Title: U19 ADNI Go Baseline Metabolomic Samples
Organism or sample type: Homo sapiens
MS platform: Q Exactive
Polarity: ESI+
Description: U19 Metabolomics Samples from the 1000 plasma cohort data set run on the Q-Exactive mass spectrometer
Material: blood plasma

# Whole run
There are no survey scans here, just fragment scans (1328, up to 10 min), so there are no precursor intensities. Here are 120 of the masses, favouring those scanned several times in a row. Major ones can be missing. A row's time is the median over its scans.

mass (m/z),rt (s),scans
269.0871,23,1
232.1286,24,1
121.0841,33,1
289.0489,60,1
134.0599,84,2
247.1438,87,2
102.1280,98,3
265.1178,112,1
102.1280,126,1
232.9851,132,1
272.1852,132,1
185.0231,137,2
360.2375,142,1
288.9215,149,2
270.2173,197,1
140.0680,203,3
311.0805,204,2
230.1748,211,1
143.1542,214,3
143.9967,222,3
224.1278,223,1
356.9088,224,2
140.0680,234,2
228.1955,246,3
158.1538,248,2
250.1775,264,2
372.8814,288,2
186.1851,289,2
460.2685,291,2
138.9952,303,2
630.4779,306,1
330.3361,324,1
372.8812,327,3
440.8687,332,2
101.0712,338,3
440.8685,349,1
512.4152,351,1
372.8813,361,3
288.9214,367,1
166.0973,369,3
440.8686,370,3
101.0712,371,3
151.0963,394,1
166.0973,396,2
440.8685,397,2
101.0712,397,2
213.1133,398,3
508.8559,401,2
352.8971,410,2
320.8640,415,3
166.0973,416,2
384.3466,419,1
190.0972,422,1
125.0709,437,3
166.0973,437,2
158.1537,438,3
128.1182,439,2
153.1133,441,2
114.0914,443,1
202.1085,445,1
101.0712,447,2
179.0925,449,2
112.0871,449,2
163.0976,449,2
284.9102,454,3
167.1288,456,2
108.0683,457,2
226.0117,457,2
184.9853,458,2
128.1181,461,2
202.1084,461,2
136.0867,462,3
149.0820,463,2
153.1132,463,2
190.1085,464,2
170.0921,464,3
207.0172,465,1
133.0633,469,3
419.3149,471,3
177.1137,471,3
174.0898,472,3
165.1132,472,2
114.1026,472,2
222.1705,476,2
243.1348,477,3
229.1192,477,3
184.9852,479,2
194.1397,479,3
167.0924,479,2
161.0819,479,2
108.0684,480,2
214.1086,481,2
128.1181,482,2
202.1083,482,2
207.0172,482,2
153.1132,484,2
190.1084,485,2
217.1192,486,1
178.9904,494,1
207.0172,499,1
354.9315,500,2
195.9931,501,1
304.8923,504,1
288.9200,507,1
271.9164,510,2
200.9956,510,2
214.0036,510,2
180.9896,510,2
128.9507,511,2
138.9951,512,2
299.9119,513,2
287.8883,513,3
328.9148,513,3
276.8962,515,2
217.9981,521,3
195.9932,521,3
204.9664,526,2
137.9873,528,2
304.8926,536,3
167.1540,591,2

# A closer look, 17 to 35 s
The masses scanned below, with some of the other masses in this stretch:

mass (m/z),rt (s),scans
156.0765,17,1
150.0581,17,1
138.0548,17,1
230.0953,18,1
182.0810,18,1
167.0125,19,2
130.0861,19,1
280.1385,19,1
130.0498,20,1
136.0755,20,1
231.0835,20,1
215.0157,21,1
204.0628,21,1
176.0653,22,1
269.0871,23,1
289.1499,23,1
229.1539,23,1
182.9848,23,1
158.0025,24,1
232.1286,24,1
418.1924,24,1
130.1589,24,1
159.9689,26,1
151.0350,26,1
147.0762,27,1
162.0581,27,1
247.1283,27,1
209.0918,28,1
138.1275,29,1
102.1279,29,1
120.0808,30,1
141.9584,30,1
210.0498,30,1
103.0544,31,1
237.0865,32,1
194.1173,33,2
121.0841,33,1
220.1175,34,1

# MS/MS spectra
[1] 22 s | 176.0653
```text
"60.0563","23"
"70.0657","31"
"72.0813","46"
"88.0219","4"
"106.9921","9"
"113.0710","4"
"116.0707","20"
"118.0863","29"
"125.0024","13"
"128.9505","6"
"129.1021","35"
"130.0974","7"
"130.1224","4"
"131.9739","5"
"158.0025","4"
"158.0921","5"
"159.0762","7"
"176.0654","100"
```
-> Low-mass fragments fit 113.0710 C5H9N2O+.

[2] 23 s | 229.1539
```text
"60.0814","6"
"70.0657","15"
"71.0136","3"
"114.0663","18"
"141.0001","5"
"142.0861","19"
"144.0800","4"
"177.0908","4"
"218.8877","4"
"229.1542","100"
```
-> Likely formula C11H20N2O3 ([M+H]+, ion C11H21N2O3+). A better scan would help confirm this.
Peak assignments: 229.1542 = C11H21N2O3+ precursor; 144.0800 = C10H10N+; 142.0861 = C7H12NO2+ loss of C4H9NO; 71.0136 = C3H3O2+; 70.0657 = C4H8N+; 60.0814 = C3H10N+

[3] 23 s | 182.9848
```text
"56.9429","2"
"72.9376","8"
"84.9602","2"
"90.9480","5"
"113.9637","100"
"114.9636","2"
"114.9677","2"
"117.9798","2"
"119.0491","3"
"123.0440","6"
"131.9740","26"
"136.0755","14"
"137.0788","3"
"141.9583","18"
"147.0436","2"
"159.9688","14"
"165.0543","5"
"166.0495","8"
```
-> Reads as inorganic or metal-containing ion.

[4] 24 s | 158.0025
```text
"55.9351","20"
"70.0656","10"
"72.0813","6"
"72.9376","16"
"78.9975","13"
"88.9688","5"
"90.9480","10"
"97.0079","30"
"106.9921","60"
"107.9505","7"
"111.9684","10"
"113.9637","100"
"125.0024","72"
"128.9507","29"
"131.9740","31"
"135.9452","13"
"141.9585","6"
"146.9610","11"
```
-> Reads as inorganic or metal-containing ion. A better scan would help confirm this.

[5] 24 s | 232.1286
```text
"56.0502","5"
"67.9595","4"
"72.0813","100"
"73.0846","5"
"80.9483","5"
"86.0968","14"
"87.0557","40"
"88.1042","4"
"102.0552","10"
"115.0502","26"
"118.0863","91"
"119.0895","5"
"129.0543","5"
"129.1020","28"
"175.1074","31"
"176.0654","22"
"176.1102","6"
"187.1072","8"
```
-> Tentatively Gly-Gly-Val, CC(C)C(NC(=O)CNC(=O)CN)C(=O)O or a related isomer (C9H17N3O4, [M+H]+). Class: Carboxylic acids and derivatives.
Peak assignments: 187.1072 = C8H15N2O3+ loss of CH3NO; 175.1074 = C7H15N2O3+ loss of C2H3NO; 129.1020 = C6H13N2O+; 129.0543 = C6H9O3+; 118.0863 = C5H12NO2+; 115.0502 = C4H7N2O2+; 102.0552 = C4H8NO2+; 87.0557 = C3H7N2O+; 86.0968 = C5H12N+; 72.0813 = C4H10N+; 56.0502 = C3H6N+

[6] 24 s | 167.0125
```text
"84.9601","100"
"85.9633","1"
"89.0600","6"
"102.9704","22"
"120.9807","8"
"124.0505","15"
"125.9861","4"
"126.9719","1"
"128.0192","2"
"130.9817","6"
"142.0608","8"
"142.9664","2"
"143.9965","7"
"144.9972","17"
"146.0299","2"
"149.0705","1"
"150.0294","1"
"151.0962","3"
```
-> Reads as inorganic or metal-containing ion.

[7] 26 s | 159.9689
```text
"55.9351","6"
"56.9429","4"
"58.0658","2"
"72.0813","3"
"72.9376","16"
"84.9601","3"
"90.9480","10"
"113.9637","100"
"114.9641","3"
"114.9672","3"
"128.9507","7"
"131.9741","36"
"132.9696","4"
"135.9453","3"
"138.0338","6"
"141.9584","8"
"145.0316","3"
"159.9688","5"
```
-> Reads as inorganic or metal-containing ion.

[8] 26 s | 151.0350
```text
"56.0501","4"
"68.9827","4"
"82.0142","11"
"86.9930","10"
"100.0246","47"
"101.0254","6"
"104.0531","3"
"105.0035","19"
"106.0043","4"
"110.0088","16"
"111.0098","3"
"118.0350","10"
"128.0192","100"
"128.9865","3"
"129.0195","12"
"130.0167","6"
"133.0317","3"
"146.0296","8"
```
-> Reads as magnesium adduct ion (MgC5H7N2O2+).

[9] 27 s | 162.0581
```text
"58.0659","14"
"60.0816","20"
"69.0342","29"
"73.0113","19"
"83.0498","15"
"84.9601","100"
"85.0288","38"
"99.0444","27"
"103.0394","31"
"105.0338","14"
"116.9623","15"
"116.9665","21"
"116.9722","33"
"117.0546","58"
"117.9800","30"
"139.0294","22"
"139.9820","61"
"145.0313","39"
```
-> Likely formula C6H11NO2S ([M+H]+, ion C6H12NO2S+). Some main peaks are unassigned, so the spectrum may be mixed.

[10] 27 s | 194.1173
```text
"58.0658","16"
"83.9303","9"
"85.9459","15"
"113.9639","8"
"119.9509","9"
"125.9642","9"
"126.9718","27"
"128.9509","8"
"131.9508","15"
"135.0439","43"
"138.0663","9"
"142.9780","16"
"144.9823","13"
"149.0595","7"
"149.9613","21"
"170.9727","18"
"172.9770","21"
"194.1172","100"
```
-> Composition C11H16NO2+; not identified further. A better scan would help confirm this.

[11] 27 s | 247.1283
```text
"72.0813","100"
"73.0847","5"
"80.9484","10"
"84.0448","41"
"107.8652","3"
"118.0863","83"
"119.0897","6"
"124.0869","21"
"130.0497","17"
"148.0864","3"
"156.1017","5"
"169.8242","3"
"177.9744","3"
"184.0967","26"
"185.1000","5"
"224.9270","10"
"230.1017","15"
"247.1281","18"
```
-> [M+H]+ of C10H18N2O5; best candidate, uncertain: gamma-glutamylvaline, CC(C)C(NC(=O)CCC(N)C(=O)O)C(=O)O. Class: Carboxylic acids and derivatives.
Possible structures for C10H18N2O5 [M+H]+ (probability): gamma-glutamylvaline, CC(C)C(NC(=O)CCC(N)C(=O)O)C(=O)O (0.69); 2-amino-5-[[(1S)-1-carboxybutyl]amino]-5-oxopentanoic acid, CCCC(NC(=O)CCC(N)C(=O)O)C(=O)O (0.04); not listed (0.27)
Peak assignments: 247.1281 = C10H19N2O5+ precursor; 230.1017 = C10H16NO5+ loss of NH3; 184.0967 = C9H14NO3+ loss of CH5NO2; 156.1017 = C8H14NO2+ loss of C2H5NO3; 130.0497 = C5H8NO3+; 118.0863 = C5H12NO2+; 84.0448 = C4H6NO+; 72.0813 = C4H10N+

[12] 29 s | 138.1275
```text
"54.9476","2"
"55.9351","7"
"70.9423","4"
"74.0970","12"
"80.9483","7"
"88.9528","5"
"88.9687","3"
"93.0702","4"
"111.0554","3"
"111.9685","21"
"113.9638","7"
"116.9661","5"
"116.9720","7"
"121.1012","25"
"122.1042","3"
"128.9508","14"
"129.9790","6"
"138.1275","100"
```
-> Composition C9H16N+; not identified further.

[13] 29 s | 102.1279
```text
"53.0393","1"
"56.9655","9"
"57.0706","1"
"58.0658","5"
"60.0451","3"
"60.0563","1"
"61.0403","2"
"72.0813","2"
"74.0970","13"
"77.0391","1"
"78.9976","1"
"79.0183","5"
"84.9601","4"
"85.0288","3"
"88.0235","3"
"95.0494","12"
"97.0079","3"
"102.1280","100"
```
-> [M+H]+ of C6H15N; best candidate, uncertain: Triethylamine, CCN(CC)CC.

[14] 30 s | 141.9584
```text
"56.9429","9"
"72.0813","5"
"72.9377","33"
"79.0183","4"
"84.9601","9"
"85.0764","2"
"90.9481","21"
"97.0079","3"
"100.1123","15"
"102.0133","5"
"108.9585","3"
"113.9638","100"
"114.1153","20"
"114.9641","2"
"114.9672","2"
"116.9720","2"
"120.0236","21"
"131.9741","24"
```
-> Reads as inorganic or metal-containing ion.

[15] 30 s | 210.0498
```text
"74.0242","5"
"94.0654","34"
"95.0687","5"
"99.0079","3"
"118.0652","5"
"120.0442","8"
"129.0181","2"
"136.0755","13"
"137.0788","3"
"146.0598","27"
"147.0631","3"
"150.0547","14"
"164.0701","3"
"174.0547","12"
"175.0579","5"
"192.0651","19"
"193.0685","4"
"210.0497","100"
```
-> Low-mass fragments fit 129.0181 C5H5O4+, 99.0079 C4H3O3+.

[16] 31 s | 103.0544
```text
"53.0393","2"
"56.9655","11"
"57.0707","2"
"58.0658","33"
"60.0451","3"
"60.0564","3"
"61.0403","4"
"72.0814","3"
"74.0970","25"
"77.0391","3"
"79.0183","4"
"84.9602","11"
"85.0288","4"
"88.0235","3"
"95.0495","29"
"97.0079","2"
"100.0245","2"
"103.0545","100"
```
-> Ion formula probably C8H7+. This spectrum alone may not be enough to confirm it.

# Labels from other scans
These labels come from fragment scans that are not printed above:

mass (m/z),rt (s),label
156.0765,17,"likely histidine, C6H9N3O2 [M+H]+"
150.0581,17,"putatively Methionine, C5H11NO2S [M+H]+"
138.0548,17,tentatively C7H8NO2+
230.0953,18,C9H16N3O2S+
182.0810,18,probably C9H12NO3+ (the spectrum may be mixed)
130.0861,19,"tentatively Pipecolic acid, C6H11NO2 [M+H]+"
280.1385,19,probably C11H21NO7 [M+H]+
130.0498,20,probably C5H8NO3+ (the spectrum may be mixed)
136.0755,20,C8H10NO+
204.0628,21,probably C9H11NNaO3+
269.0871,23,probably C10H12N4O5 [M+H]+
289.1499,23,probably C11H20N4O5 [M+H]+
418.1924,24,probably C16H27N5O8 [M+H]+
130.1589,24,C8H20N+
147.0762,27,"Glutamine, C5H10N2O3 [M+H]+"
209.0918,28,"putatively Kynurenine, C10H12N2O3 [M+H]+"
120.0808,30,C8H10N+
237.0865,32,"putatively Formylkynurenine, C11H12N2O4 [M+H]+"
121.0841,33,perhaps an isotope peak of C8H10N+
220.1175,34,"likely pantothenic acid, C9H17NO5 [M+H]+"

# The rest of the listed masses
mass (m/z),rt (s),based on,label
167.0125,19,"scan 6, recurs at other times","probably an inorganic or metal-containing ion (perhaps background, or a peak's tail)"
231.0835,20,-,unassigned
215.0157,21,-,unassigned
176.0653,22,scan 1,unassigned
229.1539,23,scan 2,probably C11H20N2O3 [M+H]+
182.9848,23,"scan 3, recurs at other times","probably an inorganic or metal-containing ion (perhaps background, or a peak's tail)"
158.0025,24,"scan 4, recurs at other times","probably an inorganic or metal-containing ion (perhaps background, or a peak's tail)"
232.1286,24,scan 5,"tentatively Gly-Gly-Val or an isomer, C9H17N3O4 [M+H]+"
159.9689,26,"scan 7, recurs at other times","probably an inorganic or metal-containing ion (perhaps background, or a peak's tail)"
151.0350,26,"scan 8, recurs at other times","probably a magnesium adduct ion (perhaps background, or a peak's tail)"
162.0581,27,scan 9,probably C6H11NO2S [M+H]+ (the spectrum may be mixed)
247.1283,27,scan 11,"tentatively gamma-glutamylvaline, C10H18N2O5 [M+H]+"
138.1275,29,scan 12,probably C9H16N+
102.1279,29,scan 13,"tentatively Triethylamine, C6H15N [M+H]+, usually a lab contaminant"
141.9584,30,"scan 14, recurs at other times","probably an inorganic or metal-containing ion (perhaps background, or a peak's tail)"
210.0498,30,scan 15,unassigned
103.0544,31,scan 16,tentatively C8H7+
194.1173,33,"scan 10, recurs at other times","probably C11H16NO2+ (perhaps background, or a peak's tail)"